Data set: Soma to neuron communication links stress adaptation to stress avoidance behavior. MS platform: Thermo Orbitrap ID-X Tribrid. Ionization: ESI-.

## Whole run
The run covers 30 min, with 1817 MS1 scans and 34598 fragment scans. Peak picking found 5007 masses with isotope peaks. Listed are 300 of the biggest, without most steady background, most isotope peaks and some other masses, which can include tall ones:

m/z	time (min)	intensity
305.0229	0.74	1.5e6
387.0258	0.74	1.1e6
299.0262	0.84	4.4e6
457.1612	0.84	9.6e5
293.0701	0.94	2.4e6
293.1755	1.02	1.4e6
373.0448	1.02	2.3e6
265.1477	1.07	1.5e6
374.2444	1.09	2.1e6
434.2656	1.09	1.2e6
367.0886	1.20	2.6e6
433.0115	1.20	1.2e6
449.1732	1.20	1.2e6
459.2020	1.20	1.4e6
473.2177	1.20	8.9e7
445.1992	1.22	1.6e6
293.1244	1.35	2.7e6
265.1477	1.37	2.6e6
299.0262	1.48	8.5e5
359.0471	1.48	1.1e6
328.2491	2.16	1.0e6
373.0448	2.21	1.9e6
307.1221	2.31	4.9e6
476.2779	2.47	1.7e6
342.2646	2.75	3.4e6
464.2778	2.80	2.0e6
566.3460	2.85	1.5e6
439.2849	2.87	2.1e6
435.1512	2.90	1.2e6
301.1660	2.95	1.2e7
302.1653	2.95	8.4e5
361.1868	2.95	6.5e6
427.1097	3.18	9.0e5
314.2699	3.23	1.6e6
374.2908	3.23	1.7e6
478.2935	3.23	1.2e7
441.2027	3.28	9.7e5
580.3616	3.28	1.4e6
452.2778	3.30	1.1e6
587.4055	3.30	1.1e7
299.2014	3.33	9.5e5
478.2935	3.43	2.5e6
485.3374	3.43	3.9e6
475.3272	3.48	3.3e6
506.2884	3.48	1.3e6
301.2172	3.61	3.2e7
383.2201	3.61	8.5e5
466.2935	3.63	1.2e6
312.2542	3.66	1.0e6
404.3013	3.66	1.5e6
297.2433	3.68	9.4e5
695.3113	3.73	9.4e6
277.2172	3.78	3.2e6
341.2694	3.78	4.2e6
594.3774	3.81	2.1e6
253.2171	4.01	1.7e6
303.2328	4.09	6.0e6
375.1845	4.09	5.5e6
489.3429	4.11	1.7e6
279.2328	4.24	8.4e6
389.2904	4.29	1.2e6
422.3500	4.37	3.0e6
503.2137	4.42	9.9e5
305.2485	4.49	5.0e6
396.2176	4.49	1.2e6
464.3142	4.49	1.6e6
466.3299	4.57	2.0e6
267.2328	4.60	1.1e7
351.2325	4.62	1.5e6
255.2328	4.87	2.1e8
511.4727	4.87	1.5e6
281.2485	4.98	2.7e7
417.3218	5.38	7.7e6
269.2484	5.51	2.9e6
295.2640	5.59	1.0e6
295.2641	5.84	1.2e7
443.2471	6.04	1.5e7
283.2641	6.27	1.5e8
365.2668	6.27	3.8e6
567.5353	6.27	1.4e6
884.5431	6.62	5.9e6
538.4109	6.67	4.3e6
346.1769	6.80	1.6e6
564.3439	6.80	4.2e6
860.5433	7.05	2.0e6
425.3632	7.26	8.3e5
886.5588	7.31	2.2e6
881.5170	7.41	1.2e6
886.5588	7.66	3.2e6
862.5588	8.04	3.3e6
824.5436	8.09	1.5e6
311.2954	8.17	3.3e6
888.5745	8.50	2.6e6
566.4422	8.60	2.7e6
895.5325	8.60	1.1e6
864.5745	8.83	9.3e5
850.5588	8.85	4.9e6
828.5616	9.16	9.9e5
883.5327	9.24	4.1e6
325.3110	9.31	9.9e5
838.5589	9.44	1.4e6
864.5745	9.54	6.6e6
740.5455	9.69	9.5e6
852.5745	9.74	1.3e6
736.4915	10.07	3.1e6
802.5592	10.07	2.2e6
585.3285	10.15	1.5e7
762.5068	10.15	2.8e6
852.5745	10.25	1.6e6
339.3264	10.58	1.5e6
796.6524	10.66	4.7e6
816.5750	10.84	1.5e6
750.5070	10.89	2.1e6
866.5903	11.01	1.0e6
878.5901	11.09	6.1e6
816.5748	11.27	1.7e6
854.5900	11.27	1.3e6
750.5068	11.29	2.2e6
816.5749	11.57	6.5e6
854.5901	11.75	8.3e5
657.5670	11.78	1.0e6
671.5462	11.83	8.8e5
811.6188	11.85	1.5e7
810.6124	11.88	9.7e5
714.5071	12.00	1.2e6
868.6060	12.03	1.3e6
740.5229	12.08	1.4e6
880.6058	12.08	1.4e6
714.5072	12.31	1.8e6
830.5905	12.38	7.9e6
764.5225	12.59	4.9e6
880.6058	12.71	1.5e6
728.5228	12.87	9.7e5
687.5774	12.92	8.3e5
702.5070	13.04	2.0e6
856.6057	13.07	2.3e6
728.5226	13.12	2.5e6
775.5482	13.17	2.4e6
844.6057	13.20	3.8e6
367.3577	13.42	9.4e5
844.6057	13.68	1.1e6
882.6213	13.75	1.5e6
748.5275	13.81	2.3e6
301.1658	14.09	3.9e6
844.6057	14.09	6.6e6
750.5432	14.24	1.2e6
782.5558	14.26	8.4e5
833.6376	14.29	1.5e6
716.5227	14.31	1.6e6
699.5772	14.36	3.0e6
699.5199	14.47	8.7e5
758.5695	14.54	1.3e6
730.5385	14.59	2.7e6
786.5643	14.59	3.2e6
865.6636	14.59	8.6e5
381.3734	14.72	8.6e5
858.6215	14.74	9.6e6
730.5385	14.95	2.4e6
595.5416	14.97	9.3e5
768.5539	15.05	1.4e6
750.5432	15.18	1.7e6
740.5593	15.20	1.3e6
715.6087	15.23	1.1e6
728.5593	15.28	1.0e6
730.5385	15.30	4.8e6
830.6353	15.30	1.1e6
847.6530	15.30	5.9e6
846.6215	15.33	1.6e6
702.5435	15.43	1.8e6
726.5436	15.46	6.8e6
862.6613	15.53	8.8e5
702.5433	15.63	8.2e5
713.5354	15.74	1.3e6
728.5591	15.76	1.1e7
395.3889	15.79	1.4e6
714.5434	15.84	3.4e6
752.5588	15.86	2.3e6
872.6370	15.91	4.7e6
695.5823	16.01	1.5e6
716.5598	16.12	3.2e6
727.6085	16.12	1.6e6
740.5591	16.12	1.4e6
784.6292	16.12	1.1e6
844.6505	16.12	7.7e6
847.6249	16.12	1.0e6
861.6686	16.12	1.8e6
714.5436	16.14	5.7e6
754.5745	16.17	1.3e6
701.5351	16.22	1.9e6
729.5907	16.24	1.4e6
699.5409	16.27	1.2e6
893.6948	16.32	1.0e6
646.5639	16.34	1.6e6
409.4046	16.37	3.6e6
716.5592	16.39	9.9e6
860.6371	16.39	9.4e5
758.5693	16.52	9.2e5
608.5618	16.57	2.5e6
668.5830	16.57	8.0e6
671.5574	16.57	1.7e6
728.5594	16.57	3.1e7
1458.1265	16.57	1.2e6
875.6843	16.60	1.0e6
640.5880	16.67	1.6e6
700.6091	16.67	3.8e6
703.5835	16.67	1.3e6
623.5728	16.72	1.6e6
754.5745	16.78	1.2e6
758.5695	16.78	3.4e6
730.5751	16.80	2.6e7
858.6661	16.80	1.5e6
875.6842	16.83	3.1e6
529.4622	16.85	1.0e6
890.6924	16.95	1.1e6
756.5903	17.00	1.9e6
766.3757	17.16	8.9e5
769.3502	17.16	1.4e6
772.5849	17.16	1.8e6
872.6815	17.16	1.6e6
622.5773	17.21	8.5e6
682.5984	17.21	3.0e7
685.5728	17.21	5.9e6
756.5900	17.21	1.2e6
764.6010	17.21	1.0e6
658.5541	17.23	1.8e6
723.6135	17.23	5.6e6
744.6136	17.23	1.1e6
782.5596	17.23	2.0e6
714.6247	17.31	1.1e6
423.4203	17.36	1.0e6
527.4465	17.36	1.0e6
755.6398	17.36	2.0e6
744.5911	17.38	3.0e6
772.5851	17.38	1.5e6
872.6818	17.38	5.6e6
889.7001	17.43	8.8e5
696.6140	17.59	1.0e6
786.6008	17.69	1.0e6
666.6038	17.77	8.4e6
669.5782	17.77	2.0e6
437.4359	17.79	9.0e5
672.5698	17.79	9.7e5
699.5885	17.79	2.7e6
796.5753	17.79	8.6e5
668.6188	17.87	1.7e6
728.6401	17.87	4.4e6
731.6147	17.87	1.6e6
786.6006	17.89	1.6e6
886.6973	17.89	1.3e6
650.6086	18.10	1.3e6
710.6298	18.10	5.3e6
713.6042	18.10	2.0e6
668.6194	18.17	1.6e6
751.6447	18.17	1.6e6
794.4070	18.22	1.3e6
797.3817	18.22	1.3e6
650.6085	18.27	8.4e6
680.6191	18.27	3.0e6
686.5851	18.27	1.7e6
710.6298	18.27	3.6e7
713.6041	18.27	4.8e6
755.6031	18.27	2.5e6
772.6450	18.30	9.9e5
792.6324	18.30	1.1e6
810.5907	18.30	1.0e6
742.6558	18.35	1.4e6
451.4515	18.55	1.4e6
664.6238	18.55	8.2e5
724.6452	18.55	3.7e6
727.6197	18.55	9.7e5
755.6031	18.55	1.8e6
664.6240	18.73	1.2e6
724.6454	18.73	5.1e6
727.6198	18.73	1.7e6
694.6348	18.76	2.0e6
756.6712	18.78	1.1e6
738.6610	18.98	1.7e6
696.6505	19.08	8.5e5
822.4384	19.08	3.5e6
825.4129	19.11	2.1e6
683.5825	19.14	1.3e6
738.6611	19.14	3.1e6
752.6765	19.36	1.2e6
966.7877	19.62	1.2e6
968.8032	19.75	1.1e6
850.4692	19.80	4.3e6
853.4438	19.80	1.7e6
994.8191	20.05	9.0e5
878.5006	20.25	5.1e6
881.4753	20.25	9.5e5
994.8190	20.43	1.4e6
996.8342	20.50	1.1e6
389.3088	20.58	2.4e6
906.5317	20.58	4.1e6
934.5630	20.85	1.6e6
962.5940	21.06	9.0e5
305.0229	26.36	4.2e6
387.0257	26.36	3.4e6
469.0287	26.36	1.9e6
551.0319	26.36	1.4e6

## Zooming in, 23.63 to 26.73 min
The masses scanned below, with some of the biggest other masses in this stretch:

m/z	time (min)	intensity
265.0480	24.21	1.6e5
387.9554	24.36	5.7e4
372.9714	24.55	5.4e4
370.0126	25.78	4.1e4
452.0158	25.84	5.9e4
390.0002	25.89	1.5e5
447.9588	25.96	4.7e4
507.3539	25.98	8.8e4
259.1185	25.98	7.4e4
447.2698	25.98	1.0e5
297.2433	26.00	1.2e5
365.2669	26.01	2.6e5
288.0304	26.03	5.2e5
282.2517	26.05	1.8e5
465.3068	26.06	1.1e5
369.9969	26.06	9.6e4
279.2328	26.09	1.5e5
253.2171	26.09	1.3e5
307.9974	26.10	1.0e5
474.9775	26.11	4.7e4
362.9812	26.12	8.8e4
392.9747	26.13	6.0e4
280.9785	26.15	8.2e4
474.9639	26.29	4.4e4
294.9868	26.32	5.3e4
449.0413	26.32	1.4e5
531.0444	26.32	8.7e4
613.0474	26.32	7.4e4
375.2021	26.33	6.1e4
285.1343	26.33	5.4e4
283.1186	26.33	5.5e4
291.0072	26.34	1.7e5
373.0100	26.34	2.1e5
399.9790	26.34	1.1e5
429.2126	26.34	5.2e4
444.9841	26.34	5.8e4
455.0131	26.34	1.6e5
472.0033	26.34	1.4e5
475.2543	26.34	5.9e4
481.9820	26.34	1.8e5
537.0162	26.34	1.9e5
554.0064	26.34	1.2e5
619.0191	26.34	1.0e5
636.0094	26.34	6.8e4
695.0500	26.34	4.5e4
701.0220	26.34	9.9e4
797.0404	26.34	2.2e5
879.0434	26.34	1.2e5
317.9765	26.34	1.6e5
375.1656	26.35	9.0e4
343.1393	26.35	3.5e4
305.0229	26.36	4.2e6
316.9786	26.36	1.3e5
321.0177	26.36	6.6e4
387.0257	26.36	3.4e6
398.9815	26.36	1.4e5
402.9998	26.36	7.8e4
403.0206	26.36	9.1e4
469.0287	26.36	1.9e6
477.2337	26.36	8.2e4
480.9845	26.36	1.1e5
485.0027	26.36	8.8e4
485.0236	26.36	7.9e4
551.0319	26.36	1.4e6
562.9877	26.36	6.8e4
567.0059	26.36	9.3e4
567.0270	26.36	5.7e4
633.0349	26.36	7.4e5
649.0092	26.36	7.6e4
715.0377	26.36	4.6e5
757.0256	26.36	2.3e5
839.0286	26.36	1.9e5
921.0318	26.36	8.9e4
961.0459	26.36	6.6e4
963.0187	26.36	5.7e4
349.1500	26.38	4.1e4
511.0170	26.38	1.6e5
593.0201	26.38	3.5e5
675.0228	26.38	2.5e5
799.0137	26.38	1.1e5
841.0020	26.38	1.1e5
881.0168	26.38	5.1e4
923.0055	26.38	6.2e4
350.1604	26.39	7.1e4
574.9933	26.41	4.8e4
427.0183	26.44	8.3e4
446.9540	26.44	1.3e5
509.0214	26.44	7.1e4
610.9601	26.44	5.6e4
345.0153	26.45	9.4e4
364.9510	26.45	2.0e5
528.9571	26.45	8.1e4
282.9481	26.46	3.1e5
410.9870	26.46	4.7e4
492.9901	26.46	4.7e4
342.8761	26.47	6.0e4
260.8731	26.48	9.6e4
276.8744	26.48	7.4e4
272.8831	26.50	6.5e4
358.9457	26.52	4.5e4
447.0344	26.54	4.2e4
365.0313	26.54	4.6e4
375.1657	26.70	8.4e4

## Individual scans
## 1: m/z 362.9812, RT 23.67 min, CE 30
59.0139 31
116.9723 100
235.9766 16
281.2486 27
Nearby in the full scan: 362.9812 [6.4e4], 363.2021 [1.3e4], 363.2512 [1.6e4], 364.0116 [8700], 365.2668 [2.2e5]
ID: Probably not a sample metabolite as such: salt cluster ion, C8H12O8ClNa4-. Confidence 0.89.

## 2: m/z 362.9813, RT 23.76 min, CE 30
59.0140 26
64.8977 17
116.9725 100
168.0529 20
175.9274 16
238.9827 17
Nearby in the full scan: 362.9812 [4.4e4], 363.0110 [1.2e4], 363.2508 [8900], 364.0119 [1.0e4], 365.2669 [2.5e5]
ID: Reads as inorganic or metal-containing ion. Confidence 0.65.

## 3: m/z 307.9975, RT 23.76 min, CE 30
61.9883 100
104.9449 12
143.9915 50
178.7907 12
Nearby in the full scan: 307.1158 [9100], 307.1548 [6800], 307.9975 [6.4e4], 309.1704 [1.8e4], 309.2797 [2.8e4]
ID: Probably not a sample metabolite as such: salt cluster ion, C6H9NO9Na3-. A better scan would help confirm this. Confidence 0.95.

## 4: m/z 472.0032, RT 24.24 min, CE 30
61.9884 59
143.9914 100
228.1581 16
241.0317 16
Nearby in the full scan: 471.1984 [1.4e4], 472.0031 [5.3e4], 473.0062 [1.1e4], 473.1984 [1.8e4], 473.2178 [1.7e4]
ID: Probably not a sample metabolite as such: salt cluster ion, C10H15NO13Na5-. Confidence 0.70.

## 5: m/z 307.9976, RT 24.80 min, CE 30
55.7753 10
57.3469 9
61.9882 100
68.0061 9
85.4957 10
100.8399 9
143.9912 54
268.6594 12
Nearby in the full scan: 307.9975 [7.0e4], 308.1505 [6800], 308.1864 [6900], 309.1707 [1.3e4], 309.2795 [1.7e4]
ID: Probably not a sample metabolite as such: salt cluster ion, C6H9NO9Na3-. A better scan would help confirm this. Confidence 0.94.

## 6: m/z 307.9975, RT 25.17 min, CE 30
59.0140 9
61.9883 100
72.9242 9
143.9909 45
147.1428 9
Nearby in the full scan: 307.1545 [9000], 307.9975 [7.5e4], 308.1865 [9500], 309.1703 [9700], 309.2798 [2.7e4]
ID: Probably not a sample metabolite as such: salt cluster ion, C6H9NO9Na3-. Confidence 0.97.

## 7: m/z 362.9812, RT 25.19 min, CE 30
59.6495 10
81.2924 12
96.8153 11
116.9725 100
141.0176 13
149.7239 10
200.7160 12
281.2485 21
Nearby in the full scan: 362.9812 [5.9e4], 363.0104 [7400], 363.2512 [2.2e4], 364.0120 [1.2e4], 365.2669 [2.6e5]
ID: Probably not a sample metabolite as such: salt cluster ion, C8H12O8ClNa4-. Confidence 0.92.

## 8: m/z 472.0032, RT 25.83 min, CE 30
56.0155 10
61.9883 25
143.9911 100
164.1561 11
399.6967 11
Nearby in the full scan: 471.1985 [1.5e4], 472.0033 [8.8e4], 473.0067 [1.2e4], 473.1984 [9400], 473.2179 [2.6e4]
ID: Ranked ion formulas (unconfirmed): C13H14NO16S-, score 0.35. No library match.

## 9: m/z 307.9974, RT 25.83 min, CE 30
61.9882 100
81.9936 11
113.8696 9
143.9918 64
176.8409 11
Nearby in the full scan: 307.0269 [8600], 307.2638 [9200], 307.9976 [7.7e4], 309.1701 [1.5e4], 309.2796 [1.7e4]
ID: Probably not a sample metabolite as such: salt cluster ion, C6H9NO9Na3-. Confidence 0.96.

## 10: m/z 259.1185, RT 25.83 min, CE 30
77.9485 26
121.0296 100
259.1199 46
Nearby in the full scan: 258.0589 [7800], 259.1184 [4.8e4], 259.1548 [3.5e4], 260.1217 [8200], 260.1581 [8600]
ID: Best ion formula, uncertain: C12H19O6-. Confidence 0.67. The spectrum may be mixed.
Peak assignments:
- 121.0296 C7H5O2-
- 259.1199 C12H19O6- precursor

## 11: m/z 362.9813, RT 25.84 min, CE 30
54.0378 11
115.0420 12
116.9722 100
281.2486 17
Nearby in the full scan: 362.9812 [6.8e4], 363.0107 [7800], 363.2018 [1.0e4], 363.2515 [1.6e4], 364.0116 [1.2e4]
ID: Probably not a sample metabolite as such: salt cluster ion, C8H12O8ClNa4-. A better scan would help confirm this. Confidence 0.87.

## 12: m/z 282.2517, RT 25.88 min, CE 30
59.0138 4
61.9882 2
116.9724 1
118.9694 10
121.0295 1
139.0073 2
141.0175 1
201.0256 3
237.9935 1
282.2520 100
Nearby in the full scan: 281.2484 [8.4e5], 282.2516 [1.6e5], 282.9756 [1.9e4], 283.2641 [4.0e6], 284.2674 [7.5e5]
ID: Best ion formula, uncertain: C18H33O2-. What was isolated is the M+1 isotope of that ion.

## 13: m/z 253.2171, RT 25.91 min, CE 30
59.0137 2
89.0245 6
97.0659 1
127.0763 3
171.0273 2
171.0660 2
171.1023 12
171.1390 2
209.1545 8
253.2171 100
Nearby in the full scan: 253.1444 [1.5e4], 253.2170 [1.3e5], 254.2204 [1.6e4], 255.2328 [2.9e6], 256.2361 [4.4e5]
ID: Ion formula C16H29O2-; adduct and structure open.

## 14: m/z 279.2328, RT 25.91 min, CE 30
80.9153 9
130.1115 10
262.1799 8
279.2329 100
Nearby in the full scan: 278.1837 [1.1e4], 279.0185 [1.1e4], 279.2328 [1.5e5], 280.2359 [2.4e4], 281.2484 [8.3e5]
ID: Ion formula C18H31O2-; adduct and structure open. A better scan would help confirm this.

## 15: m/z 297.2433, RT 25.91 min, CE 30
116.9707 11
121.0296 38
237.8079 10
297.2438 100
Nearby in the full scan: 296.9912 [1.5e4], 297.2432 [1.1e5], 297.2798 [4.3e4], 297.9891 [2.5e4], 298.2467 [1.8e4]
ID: Ion formula C18H33O3-; adduct and structure open. A better scan would help confirm this. The spectrum may be mixed.

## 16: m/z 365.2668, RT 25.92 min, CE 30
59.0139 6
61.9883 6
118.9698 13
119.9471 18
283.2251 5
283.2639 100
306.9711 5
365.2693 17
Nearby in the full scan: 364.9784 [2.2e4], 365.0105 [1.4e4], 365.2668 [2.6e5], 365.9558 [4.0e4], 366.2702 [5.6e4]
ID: Best ion formula, uncertain: C20H38NaO4-. This ion alone may not settle the call. Confidence 0.79.
Peak assignments:
- 59.0139 C2H3O2-
- 283.2251 C15H32NaO3- (C5H6O lost)
- 283.2639 C18H35O2- (C2H3NaO2 lost)
- 365.2693 C20H38NaO4- precursor

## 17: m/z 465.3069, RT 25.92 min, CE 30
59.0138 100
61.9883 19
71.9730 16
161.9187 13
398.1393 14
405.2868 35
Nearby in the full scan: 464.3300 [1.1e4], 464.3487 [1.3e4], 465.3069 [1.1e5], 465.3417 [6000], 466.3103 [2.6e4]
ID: Precursor loses C2H4O2 to 405.2868. Ranked ion formulas (unconfirmed): C24H41N4O5-, score 0.17. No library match.

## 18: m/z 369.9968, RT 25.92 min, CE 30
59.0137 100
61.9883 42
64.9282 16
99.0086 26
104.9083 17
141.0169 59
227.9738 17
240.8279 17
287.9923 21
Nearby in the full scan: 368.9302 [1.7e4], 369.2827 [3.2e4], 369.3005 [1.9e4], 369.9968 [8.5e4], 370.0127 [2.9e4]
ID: Probably not a sample metabolite as such: magnesium adduct ion, MgC16H9NO6Cl-. Confidence 0.51. The spectrum may be mixed.

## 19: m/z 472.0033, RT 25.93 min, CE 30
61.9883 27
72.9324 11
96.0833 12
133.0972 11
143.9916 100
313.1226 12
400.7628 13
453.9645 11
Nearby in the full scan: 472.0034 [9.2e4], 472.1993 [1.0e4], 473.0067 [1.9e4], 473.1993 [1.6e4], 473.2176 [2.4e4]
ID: Ranked ion formulas (unconfirmed): C13H14NO16S-, score 0.27. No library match.

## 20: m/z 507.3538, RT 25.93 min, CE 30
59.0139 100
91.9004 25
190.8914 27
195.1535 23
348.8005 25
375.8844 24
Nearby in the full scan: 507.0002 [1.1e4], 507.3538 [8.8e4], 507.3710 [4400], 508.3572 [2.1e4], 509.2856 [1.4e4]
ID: Ranked ion formulas (unconfirmed): C26H51O9-, score 0.17. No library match.

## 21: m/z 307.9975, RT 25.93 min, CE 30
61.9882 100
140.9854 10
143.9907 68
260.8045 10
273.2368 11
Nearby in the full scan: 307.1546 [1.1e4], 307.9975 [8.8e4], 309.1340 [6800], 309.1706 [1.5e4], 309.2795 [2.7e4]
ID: Probably not a sample metabolite as such: salt cluster ion, C6H9NO9Na3-. Confidence 0.96.

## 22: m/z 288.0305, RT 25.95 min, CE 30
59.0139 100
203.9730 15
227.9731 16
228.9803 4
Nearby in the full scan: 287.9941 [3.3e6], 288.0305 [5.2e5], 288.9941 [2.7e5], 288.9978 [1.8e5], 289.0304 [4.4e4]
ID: Ranked ion formulas (unconfirmed): C7H15NO7PS-, score 0.14. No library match. The spectrum may be mixed.

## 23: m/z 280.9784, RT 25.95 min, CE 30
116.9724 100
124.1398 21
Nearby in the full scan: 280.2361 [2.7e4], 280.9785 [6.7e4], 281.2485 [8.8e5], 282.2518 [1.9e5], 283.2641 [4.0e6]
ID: Probably not a sample metabolite as such: salt cluster ion, C6H9O6ClNa3-. A better scan would help confirm this. Confidence 0.92. The spectrum may be mixed.

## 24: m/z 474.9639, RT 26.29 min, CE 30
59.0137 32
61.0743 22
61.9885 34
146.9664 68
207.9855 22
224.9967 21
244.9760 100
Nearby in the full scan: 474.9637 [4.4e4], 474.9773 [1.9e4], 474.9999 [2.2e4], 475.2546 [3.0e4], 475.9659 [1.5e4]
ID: Reads as inorganic or metal-containing ion. Confidence 0.80. The spectrum may be mixed.

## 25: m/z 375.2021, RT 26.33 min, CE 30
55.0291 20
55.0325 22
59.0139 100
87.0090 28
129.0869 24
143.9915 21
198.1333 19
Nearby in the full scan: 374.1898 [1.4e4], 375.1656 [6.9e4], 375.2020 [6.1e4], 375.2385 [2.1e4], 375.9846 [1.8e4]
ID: Ion formula C18H31O8-; adduct and structure open. A better scan would help confirm this. Confidence 0.96. The spectrum may be mixed.
Peak assignments:
- 59.0139 C2H3O2-
- 87.0090 C3H3O3-

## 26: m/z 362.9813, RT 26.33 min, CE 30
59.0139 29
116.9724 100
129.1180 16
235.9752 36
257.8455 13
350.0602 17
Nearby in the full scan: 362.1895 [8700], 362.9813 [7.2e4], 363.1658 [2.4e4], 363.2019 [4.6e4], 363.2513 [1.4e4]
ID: Reads as inorganic or metal-containing ion. Confidence 0.80. The spectrum may be mixed.

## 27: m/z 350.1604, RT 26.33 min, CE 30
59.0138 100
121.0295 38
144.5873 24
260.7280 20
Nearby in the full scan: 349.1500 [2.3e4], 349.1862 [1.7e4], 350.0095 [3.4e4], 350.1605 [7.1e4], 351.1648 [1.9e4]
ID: Best ion formula, uncertain: C18H24NO6-. Confidence 0.80.
Peak assignments:
- 59.0138 C2H3O2-
- 121.0295 C7H5O2-

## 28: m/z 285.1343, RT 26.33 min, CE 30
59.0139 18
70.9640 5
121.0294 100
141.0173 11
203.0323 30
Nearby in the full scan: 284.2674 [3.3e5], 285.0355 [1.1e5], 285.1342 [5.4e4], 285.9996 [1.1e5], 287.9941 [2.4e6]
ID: Best ion formula, uncertain: C14H21O6-. Confidence 0.55. The spectrum may be mixed.
Peak assignments:
- 59.0139 C2H3O2-
- 121.0294 C7H5O2-

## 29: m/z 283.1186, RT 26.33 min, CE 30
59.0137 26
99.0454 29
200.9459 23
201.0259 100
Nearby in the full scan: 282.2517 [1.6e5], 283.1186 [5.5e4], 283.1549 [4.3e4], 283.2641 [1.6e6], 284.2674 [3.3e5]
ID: Best ion formula, uncertain: C14H19O6-. This ion alone may not settle the call. The spectrum may be mixed.

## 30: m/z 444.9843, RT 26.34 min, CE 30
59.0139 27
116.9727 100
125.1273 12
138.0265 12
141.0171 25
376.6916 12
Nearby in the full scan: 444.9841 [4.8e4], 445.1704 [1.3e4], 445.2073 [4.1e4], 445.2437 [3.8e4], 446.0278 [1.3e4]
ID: Reads as inorganic or metal-containing ion. A better scan would help confirm this. Confidence 0.78. The spectrum may be mixed.

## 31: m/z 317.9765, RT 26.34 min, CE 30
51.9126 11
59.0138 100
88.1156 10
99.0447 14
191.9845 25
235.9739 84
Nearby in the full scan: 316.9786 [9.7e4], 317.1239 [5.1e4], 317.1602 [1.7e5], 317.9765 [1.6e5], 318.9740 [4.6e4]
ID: Probably not a sample metabolite as such: salt cluster ion, C6H11NO8PNaK-. A better scan would help confirm this. Confidence 0.93.

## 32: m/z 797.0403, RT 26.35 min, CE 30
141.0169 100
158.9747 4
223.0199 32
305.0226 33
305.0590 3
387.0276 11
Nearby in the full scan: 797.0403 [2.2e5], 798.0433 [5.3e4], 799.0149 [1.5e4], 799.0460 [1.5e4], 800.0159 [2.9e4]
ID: Probably not a sample metabolite as such: salt cluster ion, C20H30O20Na9-. Confidence 0.54.

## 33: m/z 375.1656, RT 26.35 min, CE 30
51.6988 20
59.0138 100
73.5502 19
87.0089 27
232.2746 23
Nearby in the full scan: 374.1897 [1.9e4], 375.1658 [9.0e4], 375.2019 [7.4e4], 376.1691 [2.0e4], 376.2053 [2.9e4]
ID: Best ion formula, uncertain: C17H27O9-. Confidence 0.81. The spectrum may be mixed.
Peak assignments:
- 59.0138 C2H3O2-
- 87.0089 C3H3O3-

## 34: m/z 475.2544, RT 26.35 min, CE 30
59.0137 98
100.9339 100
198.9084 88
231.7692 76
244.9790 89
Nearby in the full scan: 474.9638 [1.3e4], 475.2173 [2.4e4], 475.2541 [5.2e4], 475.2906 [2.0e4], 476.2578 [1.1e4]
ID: Best ion formula, uncertain: C23H39O10-. This ion alone may not settle the call. Some main peaks are unassigned, so the spectrum may be mixed. The spectrum may be mixed.

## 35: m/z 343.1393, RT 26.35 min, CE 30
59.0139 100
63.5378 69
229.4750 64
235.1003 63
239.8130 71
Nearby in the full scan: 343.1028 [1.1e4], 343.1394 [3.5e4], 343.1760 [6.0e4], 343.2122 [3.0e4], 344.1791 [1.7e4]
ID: Best ion formula, uncertain: C16H23O8-. Some main peaks are unassigned, so the spectrum may be mixed. The spectrum may be mixed.

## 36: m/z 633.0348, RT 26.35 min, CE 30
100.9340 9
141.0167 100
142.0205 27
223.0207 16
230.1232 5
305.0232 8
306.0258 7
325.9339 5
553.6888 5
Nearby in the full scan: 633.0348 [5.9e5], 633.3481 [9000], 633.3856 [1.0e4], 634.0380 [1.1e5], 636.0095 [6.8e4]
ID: Probably not a sample metabolite as such: salt cluster ion, C16H24O16Na7-. Confidence 0.53.

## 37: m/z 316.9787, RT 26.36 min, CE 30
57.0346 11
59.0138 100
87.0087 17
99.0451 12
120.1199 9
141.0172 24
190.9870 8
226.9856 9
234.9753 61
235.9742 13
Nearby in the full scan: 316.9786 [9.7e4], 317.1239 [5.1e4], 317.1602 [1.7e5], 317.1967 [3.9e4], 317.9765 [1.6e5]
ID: Probably not a sample metabolite as such: salt cluster ion, C2H11O9Na6-. Confidence 0.93. The spectrum may be mixed.

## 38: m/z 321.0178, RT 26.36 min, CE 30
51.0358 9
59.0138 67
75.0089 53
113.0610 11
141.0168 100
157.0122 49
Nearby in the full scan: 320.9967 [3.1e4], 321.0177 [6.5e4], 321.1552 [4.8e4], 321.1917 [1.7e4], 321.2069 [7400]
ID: Formula: undetermined. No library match. The spectrum may be mixed.

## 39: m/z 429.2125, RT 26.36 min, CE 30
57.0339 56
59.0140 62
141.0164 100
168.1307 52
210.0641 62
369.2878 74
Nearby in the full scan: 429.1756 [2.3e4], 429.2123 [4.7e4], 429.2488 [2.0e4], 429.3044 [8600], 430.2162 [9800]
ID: Best ion formula, uncertain: C21H33O9-. This ion alone may not settle the call. Some main peaks are unassigned, so the spectrum may be mixed. The spectrum may be mixed.

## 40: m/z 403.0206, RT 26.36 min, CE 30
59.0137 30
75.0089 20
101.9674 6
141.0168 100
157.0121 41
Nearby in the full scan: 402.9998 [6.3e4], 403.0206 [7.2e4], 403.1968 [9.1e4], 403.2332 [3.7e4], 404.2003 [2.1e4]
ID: Formula: undetermined. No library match. The spectrum may be mixed.

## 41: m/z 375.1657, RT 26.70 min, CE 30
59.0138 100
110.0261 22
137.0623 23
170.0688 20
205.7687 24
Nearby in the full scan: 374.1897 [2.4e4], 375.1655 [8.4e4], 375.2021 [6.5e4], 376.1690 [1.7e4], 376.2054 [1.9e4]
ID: Ion formula C17H27O9-; adduct and structure open. This ion alone may not settle the call. Confidence 0.92.
Peak assignments:
- 59.0138 C2H3O2-

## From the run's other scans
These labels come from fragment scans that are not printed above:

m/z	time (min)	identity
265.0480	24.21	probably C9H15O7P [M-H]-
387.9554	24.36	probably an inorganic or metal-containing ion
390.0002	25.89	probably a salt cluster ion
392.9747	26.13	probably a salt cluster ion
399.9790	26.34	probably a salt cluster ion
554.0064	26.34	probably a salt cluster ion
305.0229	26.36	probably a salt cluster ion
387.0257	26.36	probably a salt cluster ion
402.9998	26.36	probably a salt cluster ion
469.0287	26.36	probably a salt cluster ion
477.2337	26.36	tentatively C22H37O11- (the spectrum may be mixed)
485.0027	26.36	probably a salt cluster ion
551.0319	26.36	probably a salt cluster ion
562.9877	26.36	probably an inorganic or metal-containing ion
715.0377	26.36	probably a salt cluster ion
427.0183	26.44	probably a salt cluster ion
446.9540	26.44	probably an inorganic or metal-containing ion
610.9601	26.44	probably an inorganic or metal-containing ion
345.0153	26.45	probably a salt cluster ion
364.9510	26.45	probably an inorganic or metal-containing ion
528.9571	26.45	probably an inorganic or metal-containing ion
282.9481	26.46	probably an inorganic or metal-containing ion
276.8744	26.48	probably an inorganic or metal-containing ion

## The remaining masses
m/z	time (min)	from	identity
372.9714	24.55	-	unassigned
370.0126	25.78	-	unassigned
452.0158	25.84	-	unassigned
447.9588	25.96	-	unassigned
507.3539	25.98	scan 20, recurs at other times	unassigned (perhaps background, or a peak's tail)
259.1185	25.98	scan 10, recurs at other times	tentatively C12H19O6- (the spectrum may be mixed) (perhaps background, or a peak's tail)
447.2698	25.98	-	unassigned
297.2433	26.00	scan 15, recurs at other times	probably C18H33O3- (the spectrum may be mixed) (perhaps background, or a peak's tail)
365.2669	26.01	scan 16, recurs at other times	tentatively C20H38NaO4- (perhaps background, or a peak's tail)
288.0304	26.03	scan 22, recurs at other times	unassigned (perhaps background, or a peak's tail)
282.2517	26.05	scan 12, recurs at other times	perhaps an isotope peak of C18H33O2- (perhaps background, or a peak's tail)
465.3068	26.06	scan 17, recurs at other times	unassigned (perhaps background, or a peak's tail)
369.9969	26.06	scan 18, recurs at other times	probably a magnesium adduct ion (perhaps background, or a peak's tail)
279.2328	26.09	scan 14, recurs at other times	probably C18H31O2- (perhaps background, or a peak's tail)
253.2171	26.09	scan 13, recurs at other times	probably C16H29O2- (perhaps background, or a peak's tail)
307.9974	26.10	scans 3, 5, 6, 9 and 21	probably a salt cluster ion
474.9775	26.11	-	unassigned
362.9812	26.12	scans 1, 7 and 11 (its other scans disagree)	probably a salt cluster ion
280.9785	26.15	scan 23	probably a salt cluster ion
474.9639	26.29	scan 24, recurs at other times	probably an inorganic or metal-containing ion (perhaps background, or a peak's tail)
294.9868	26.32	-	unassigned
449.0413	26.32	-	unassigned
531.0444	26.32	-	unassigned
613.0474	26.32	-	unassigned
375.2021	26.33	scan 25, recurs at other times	probably C18H31O8- (the spectrum may be mixed) (perhaps background, or a peak's tail)
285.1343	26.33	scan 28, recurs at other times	tentatively C14H21O6- (the spectrum may be mixed) (perhaps background, or a peak's tail)
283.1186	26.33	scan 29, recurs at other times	tentatively C14H19O6- (the spectrum may be mixed) (perhaps background, or a peak's tail)
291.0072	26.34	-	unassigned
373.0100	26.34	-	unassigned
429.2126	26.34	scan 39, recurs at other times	tentatively C21H33O9- (the spectrum may be mixed) (perhaps background, or a peak's tail)
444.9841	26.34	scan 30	probably an inorganic or metal-containing ion
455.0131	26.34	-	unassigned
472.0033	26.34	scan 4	probably a salt cluster ion
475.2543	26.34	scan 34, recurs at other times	tentatively C23H39O10- (the spectrum may be mixed) (perhaps background, or a peak's tail)
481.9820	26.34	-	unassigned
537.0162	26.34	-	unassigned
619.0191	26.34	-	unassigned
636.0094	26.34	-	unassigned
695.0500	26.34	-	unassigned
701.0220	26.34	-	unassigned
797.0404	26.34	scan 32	probably a salt cluster ion
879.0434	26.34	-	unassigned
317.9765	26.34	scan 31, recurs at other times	probably a salt cluster ion (perhaps background, or a peak's tail)
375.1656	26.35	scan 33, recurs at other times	tentatively C17H27O9- (the spectrum may be mixed) (perhaps background, or a peak's tail)
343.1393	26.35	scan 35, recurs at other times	tentatively C16H23O8- (the spectrum may be mixed) (perhaps background, or a peak's tail)
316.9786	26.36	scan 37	probably a salt cluster ion
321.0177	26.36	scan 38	unassigned
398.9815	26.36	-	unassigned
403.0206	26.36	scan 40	unassigned
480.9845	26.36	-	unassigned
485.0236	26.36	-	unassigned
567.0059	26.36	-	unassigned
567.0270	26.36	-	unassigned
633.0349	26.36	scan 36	probably a salt cluster ion
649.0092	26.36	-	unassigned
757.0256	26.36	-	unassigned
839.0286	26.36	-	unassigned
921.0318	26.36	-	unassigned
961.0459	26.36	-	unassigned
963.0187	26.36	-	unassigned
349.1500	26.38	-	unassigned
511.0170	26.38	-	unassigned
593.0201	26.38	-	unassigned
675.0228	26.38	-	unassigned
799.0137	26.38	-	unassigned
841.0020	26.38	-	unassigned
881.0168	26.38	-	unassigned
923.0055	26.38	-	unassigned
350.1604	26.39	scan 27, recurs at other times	tentatively C18H24NO6- (perhaps background, or a peak's tail)
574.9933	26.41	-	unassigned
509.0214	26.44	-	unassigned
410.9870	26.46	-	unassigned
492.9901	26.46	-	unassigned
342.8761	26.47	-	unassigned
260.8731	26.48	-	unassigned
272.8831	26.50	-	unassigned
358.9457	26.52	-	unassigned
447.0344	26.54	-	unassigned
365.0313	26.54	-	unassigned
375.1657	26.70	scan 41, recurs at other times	probably C17H27O9- (perhaps background, or a peak's tail)